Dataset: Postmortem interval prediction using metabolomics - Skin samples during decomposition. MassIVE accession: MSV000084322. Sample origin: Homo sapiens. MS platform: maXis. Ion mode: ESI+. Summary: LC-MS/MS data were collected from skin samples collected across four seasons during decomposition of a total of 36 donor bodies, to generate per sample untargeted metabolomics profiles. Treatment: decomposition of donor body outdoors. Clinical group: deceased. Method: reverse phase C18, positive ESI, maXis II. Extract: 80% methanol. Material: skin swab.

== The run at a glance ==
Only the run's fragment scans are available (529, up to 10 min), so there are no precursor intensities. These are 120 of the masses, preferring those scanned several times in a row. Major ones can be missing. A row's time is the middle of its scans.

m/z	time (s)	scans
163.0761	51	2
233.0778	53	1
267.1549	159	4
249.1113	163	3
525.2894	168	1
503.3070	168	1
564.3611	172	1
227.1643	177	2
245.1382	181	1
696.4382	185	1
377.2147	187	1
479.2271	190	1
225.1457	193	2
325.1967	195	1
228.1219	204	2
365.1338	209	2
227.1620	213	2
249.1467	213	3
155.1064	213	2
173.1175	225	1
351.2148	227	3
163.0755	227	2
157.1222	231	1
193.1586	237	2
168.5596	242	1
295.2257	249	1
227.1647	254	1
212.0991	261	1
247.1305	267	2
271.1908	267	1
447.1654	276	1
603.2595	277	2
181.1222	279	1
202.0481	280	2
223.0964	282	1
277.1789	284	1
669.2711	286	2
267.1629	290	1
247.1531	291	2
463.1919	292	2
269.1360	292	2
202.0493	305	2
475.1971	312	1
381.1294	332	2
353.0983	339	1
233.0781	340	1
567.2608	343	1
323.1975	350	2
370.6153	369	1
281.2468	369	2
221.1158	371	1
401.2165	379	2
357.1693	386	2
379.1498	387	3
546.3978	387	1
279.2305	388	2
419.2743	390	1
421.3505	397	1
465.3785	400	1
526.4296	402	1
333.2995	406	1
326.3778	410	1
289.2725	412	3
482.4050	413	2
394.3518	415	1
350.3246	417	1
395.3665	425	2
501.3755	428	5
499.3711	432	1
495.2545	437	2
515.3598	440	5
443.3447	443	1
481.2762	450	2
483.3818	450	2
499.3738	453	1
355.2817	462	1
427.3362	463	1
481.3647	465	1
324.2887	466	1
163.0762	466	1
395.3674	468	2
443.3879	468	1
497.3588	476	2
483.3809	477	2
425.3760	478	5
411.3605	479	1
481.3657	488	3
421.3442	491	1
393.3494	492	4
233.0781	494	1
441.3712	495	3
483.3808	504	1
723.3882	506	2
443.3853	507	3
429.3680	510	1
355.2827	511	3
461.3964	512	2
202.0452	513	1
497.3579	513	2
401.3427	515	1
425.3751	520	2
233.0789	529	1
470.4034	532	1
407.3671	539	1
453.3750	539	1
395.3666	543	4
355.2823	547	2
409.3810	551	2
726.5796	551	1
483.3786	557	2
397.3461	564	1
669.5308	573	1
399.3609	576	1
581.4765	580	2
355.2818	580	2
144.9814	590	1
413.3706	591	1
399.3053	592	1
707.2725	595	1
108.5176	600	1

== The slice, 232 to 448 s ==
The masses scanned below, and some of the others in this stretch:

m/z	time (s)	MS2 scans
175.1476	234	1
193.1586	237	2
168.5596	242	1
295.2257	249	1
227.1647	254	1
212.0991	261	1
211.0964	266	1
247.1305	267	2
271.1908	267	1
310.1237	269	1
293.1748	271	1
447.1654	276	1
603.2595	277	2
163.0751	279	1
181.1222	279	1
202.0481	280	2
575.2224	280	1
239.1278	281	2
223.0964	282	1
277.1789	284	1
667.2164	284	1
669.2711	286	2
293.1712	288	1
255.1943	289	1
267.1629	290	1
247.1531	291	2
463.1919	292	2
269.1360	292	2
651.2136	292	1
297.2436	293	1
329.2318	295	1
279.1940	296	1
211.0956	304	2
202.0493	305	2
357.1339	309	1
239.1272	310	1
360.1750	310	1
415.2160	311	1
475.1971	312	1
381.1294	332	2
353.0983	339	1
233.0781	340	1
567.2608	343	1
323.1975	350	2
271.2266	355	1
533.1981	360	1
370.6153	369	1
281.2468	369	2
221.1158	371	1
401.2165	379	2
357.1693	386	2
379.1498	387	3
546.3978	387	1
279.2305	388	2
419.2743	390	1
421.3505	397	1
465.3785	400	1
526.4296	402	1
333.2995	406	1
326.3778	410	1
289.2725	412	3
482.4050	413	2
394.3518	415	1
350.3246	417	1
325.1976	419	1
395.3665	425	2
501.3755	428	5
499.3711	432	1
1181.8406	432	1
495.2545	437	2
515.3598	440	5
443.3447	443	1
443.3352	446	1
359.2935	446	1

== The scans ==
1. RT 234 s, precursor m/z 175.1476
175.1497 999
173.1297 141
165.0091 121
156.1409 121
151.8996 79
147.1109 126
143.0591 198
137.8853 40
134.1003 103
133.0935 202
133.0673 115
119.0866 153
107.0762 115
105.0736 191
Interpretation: Tentative composition C13H19+. Another ion of the same compound would help confirm this.

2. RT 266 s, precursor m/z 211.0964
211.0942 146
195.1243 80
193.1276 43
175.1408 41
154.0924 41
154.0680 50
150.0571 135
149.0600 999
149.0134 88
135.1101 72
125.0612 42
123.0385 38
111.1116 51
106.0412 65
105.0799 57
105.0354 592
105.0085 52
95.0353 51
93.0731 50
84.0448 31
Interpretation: Likely 2-(2-Hydroxyethoxy)ethyl benzoate, O=C(OCCOCCO)c1ccccc1 (C11H14O4, [M+H]+). Class: Benzene and substituted derivatives. A better scan would help confirm this.
Possible structures for C11H14O4 [M+H]+ (probability): 2-(2-Hydroxyethoxy)ethyl benzoate, O=C(OCCOCCO)c1ccccc1: 0.77; none of these: 0.23
Peaks: 95.0353 = C2H7O4+ (loss of C9H8); 125.0612 = C7H9O2+ (loss of C4H6O2); 149.0600 = C9H9O2+ (piece *CCOC(=O)c1ccccc1); 211.0942 = C11H15O4+ (precursor)

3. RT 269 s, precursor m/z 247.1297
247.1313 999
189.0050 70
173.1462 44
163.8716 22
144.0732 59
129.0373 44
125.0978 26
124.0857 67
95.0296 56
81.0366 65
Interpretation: Tentative composition C13H20NaO3+.

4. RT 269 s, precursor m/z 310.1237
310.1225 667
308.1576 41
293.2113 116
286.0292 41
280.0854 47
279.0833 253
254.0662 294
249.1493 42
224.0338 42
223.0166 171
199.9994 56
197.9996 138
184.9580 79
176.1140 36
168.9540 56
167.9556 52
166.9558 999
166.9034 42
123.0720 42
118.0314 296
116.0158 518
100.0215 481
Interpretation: Ion C12H25NO4PS+, likely [M+H]+ of C12H24NO4PS; structure open.
Peaks: 100.0215 = C4H6NS+; 116.0158 = C4H6NOS+ (loss of C8H19O3P); 118.0314 = C4H8NOS+ (loss of C8H17O3P); 166.9558 = C3H4O4PS+ (loss of C9H21N); 197.9996 = C4H9NO4PS+ (loss of C8H16); 223.0166 = C7H12O4PS+ (loss of C5H13N); 279.0833 = C11H20O4PS+ (loss of CH5N); 310.1225 = C12H25NO4PS+ (precursor)

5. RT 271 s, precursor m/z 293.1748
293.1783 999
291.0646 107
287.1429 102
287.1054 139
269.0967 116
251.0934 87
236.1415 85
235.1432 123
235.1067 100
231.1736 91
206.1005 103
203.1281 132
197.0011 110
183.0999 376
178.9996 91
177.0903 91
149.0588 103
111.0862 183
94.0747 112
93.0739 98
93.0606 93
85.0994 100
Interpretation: Tentative composition C17H25O4+. A better scan would help confirm this.

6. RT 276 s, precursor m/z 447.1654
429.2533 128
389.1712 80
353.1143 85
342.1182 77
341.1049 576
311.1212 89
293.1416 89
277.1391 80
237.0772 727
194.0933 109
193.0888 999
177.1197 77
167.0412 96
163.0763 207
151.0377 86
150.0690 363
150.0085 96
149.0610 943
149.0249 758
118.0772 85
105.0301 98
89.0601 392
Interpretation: Ion C23H27O9+, likely [M+H]+ of C23H26O9; structure open. A better scan would help confirm this.
Possible structures for C23H26O9 [M+H]+ (probability): O=C(OCCOCCOC(=O)c1ccccc1C(=O)OCCOCCO)c1ccccc1 (in silico): 0.18; none of these: 0.82
Peaks: 89.0601 = C4H9O2+; 149.0249 = C8H5O3+; 149.0610 = C9H9O2+; 151.0377 = C8H7O3+; 163.0763 = C10H11O2+; 237.0772 = C12H13O5+; 293.1416 = C16H21O5+ (loss of C7H6O4); 341.1049 = C19H17O6+ (loss of C4H10O3)

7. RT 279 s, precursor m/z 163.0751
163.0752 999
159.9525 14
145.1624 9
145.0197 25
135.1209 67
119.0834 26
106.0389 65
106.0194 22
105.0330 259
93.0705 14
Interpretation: Ion C10H11O2+, likely [M+H]+ of C10H10O2; structure open.
Possible structures (probability): Allyl benzoate, C=CCOC(=O)c1ccccc1 as [M+H]+: 0.29; Benzoylacetone, CC(=O)CC(=O)c1ccccc1 as [M+H]+: 0.19; cyclopropyl benzoate, O=C(OC1CC1)c1ccccc1 as [M+H]+: 0.04; 3-hydroxypropyl benzoate, O=C(OCCCO)c1ccccc1 as [M+H-H2O]+: 0.04; none of these: 0.44
Peaks: 93.0705 = C7H9+ (loss of C3H2O2); 105.0330 = C7H5O+ (loss of C3H6O); 163.0752 = C10H11O2+ (precursor)

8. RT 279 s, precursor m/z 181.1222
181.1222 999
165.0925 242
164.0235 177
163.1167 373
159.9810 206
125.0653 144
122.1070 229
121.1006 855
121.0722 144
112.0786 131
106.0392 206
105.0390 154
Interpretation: Tentative composition C11H17O2+.

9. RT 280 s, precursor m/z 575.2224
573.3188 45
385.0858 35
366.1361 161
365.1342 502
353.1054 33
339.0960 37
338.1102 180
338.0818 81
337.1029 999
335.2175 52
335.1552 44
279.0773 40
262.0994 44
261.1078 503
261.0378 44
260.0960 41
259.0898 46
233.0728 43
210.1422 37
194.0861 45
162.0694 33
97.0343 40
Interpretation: Ion C31H36NaO9+, likely [M+Na]+ of C31H36O9; structure open.
Peaks: 261.1078 = C13H18NaO4+; 337.1029 = C18H18NaO5+; 365.1342 = C20H22NaO5+

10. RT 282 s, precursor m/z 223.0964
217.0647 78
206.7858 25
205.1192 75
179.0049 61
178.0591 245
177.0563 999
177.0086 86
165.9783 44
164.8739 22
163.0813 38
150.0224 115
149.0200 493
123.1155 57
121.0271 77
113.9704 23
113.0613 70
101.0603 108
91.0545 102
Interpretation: Likely Diethyl phthalate, CCOC(=O)c1ccccc1C(=O)OCC (C12H14O4, [M+H]+). A better scan would help confirm this.
Possible structures for C12H14O4 [M+H]+ (probability): Diethyl phthalate, CCOC(=O)c1ccccc1C(=O)OCC: 0.71; 3,3-diethoxy-2-benzofuran-1-one, CCOC1(OCC)OC(=O)c2ccccc21: 0.05; none of these: 0.24
Peaks: 91.0545 = C7H7+ (loss of C5H8O4); 101.0603 = C5H9O2+ (loss of C7H6O2); 113.0613 = C6H9O2+ (loss of C6H6O2); 121.0271 = C7H5O2+ (loss of C5H10O2); 123.1155 = C9H15+ (loss of C3O4); 177.0563 = C10H9O3+ (loss of C2H6O)

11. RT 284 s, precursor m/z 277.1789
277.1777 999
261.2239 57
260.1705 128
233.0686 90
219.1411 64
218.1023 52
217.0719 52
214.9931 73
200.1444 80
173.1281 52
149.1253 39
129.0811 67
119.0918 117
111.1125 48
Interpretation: Tentative composition C15H26NaO3+. A better scan would help confirm this.

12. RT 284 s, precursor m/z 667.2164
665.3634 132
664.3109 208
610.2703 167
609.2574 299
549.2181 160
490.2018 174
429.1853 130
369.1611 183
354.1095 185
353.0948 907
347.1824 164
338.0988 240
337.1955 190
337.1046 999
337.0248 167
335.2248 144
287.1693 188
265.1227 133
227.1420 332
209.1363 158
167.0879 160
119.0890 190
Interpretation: No confident formula. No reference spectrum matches.

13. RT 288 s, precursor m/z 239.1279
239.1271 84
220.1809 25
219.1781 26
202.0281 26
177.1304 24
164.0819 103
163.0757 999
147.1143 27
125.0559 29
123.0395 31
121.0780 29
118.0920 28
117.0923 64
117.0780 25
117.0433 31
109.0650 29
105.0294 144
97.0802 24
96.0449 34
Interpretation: Ion C13H19O4+, likely [M+H]+ of C13H18O4; structure open. A better scan would help confirm this.
Peaks: 117.0923 = C6H13O2+ (loss of C7H6O2); 163.0757 = C10H11O2+ (loss of C3H8O2); 239.1271 = C13H19O4+ (precursor)

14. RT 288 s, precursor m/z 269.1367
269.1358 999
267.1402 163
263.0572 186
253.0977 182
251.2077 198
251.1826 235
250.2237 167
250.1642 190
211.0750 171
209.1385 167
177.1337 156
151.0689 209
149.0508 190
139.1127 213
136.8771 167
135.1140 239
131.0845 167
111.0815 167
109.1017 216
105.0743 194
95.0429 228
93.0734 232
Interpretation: Composition C12H22NaO5+; not identified further. Another ion of the same compound would help confirm this.

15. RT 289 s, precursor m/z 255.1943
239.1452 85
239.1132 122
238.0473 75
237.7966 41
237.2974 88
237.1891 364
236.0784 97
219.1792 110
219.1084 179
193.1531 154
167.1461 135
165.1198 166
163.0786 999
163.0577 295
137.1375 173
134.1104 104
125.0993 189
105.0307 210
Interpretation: Tentative composition C15H27O3+. Another ion of the same compound would help confirm this. Some main peaks are unassigned, so the spectrum may be mixed.

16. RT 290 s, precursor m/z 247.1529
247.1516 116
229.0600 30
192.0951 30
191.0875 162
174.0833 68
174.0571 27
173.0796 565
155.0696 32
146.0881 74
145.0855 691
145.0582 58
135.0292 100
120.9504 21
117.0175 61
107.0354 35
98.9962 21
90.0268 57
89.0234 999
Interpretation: Likely dibutyl (s)-malate, CCCCOC(=O)CC(O)C(=O)OCCCC (C12H22O5, [M+H]+).
Possible structures for C12H22O5 [M+H]+ (probability): dibutyl (s)-malate, CCCCOC(=O)CC(O)C(=O)OCCCC: 0.73; none of these: 0.27
Peaks: 89.0234 = C3H5O3+ (loss of C9H18O2); 117.0175 = C4H5O4+ (loss of C8H18O); 135.0292 = C4H7O5+ (loss of C8H16); 145.0855 = C7H13O3+ (loss of C5H10O2); 173.0796 = C8H13O4+ (loss of C4H10O); 247.1516 = C12H23O5+ (precursor)

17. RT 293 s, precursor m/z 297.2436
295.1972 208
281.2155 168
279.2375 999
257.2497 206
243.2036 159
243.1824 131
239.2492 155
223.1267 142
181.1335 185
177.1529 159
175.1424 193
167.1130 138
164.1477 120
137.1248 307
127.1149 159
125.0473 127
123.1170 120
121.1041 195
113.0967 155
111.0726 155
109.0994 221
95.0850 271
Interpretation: Composition C18H33O3+; not identified further. A better scan would help confirm this. Some main peaks are unassigned, so the spectrum may be mixed.

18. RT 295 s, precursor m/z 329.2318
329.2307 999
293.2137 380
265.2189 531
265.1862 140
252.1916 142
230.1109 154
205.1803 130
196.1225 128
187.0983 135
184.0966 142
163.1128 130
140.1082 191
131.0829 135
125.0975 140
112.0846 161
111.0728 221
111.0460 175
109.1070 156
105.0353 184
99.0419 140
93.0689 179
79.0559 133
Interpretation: Tentative composition C18H33O5+. A better scan would help confirm this.

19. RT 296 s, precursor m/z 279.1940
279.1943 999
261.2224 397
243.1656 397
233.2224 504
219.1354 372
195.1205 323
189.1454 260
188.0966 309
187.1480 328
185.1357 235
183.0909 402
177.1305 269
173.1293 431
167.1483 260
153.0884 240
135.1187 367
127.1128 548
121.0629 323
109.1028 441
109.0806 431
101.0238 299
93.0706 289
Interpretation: Tentative composition C17H27O3+.

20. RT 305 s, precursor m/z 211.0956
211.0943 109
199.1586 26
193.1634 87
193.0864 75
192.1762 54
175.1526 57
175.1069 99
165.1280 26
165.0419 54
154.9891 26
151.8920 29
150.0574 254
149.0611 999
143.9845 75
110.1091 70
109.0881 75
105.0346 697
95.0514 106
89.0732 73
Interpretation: Likely 2-(2-Hydroxyethoxy)ethyl benzoate, O=C(OCCOCCO)c1ccccc1 (C11H14O4, [M+H]+). Class: Benzene and substituted derivatives. A better scan would help confirm this.
Possible structures for C11H14O4 [M+H]+ (probability): 2-(2-Hydroxyethoxy)ethyl benzoate, O=C(OCCOCCO)c1ccccc1: 0.71; none of these: 0.29
Peaks: 105.0346 = C7H5O+ benzoyl; 149.0611 = C9H9O2+ (piece *CCOC(=O)c1ccccc1); 193.0864 = C11H13O3+ (loss of H2O); 211.0943 = C11H15O4+ (precursor)

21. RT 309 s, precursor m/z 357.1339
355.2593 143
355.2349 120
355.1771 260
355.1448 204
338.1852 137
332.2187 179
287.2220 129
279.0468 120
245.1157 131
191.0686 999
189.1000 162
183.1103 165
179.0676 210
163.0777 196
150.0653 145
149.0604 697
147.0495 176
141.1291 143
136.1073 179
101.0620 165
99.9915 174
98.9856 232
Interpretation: Tentative composition C20H21O6+. A better scan would help confirm this. Some main peaks are unassigned, so the spectrum may be mixed.

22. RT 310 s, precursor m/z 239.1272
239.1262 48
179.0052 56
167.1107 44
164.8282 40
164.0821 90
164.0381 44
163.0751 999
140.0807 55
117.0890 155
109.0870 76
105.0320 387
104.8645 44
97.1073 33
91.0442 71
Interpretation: Ion C13H19O4+, likely [M+H]+ of C13H18O4; structure open. Class: Benzene and substituted derivatives. A better scan would help confirm this.
Possible structures for C13H18O4 [M+H]+ (probability): 1-(2-hydroxypropoxy)propan-2-yl benzoate, CC(O)COCC(C)OC(=O)c1ccccc1: 0.17; 1-(1-hydroxypropan-2-yloxy)propan-2-yl benzoate, CC(CO)OCC(C)OC(=O)c1ccccc1: 0.08; 2-(2-hydroxypropoxy)propyl benzoate, CC(O)COC(C)COC(=O)c1ccccc1: 0.08; 3-(3-hydroxypropoxy)propyl benzoate, O=C(OCCCOCCCO)c1ccccc1: 0.05; 2-(1-hydroxypropan-2-yloxy)propyl benzoate, CC(CO)OC(C)COC(=O)c1ccccc1: 0.04; none of these: 0.58
Peaks: 105.0320 = C7H5O+ (loss of C6H14O3); 163.0751 = C10H11O2+ (loss of C3H8O2); 239.1262 = C13H19O4+ (precursor)

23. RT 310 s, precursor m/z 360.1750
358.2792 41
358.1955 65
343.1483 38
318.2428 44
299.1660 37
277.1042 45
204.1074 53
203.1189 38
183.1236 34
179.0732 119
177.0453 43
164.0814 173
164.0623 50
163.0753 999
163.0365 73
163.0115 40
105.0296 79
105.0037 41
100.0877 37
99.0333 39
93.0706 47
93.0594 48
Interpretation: Ranked ion formulas (unconfirmed): C15H26N3O7+ 0.25. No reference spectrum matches.

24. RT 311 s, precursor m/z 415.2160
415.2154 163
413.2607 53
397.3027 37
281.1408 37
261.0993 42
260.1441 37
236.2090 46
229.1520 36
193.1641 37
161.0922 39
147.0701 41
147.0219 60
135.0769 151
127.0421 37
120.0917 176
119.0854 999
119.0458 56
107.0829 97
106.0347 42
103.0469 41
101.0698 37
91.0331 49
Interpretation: Tentative composition C18H31N4O7+. The call may need more than this one scan.
Possible structures for C18H30N4O7 [M+H]+ (probability): CCC(C)C(NC(=O)C(CCC(=O)O)NC(=O)CNC(=O)C1CCCN1)C(=O)O (in silico): 0.05; CC(C)CC(NC(=O)C(CCC(=O)O)NC(=O)CNC(=O)C1CCCN1)C(=O)O (in silico): 0.05; none of these: 0.90
Peaks: 107.0829 = C3H11N2O2+; 119.0458 = C3H7N2O3+; 119.0854 = C9H11+; 135.0769 = C4H11N2O3+; 261.0993 = C11H17O7+ (loss of C7H14N4); 415.2154 = C18H31N4O7+ (precursor)

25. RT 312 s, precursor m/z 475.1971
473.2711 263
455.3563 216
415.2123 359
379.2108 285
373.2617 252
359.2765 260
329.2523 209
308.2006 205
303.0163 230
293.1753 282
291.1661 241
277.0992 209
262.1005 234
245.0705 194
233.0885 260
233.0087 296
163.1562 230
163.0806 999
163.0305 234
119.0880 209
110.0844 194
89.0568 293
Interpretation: Low-mass fragments fit 163.1562 C6H19N4O+. Ranked ion formulas (unconfirmed): C18H31N6O7S+ 0.11. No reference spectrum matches.

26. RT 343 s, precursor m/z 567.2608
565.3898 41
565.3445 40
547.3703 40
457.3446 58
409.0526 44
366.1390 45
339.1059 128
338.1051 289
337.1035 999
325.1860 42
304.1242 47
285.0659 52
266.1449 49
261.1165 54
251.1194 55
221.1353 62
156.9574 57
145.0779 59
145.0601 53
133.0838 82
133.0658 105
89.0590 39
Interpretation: No confident formula. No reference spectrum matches.

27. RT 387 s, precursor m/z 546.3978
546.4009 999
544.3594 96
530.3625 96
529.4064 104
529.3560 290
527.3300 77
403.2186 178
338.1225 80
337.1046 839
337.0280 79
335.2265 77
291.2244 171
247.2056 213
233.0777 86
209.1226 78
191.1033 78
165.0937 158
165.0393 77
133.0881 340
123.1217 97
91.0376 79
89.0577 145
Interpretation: Tentative composition C29H56NO8+.

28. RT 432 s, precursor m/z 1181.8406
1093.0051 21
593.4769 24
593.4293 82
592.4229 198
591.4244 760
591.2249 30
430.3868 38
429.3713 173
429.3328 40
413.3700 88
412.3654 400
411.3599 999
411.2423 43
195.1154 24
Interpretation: Composition C70H117O14+; not identified further. Some main peaks are unassigned, so the spectrum may be mixed.

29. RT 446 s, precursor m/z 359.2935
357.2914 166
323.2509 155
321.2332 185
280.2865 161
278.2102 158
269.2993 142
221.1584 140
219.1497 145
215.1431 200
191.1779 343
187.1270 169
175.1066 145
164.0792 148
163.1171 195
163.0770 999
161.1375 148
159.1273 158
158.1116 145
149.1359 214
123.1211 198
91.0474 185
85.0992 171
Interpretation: Tentative composition C24H39O2+. Some main peaks are unassigned, so the spectrum may be mixed.

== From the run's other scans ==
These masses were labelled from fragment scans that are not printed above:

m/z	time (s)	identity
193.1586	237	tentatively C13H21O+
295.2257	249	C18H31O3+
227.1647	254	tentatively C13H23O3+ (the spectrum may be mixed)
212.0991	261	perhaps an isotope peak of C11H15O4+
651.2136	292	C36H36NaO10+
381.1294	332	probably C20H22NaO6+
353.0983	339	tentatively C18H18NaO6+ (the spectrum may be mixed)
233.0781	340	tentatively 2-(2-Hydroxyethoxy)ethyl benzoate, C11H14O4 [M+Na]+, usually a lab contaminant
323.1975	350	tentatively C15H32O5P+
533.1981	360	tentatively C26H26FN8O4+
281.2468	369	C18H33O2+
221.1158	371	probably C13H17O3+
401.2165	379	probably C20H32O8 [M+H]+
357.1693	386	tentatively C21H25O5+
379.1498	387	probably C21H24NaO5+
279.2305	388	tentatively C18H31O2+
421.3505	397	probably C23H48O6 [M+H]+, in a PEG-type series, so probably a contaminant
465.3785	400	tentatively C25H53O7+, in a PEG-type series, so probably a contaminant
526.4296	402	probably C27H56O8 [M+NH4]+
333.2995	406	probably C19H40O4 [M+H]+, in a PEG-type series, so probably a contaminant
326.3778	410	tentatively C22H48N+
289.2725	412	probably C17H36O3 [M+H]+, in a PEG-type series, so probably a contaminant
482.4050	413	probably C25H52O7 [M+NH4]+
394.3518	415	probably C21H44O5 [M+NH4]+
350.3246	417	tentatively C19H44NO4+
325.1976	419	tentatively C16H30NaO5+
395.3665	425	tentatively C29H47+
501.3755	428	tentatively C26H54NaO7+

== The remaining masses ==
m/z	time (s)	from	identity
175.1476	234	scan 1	tentatively C13H19+
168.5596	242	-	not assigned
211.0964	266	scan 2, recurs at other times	likely 2-(2-Hydroxyethoxy)ethyl benzoate, C11H14O4 [M+H]+, usually a lab contaminant (perhaps background, or a peak's tail)
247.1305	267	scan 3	tentatively C13H20NaO3+
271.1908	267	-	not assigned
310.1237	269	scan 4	probably C12H24NO4PS [M+H]+
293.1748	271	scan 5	tentatively C17H25O4+
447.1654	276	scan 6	probably C23H26O9 [M+H]+
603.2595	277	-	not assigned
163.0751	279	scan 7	probably C10H10O2 [M+H]+
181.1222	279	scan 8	tentatively C11H17O2+
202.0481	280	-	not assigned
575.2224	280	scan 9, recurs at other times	probably C31H36O9 [M+Na]+ (perhaps background, or a peak's tail)
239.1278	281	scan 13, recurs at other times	probably C13H18O4 [M+H]+ (perhaps background, or a peak's tail)
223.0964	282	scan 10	likely Diethyl phthalate, C12H14O4 [M+H]+, usually a lab contaminant
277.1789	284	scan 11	tentatively C15H26NaO3+
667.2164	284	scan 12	not assigned
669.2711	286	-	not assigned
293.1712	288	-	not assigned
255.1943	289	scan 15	tentatively C15H27O3+ (the spectrum may be mixed)
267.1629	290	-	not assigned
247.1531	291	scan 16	likely dibutyl (s)-malate, C12H22O5 [M+H]+, usually a lab contaminant
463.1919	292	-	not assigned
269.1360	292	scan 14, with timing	probably [M+Na]+ of the molecule that gives 247.1531 (likely dibutyl (s)-malate), usually a lab contaminant
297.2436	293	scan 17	probably C18H33O3+ (the spectrum may be mixed)
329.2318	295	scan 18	tentatively C18H33O5+
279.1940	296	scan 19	tentatively C17H27O3+
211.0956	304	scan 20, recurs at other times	likely 2-(2-Hydroxyethoxy)ethyl benzoate, C11H14O4 [M+H]+, usually a lab contaminant (perhaps background, or a peak's tail)
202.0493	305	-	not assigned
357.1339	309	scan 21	tentatively C20H21O6+ (the spectrum may be mixed)
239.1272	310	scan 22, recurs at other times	probably C13H18O4 [M+H]+ (perhaps background, or a peak's tail)
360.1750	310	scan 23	not assigned
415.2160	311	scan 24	tentatively C18H31N4O7+
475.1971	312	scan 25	not assigned
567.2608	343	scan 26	not assigned
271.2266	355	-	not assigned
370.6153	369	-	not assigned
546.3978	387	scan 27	tentatively C29H56NO8+
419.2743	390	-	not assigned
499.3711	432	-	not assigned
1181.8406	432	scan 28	probably C70H117O14+ (the spectrum may be mixed)
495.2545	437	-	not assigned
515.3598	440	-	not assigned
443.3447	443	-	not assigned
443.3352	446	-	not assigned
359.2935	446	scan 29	tentatively C24H39O2+ (the spectrum may be mixed)

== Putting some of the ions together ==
- At 291 s, 2 masses probably come from one molecule, likely dibutyl (s)-malate (C12H22O5), usually a lab contaminant: 247.1531 [M+H]+ and 269.1360 [M+Na]+.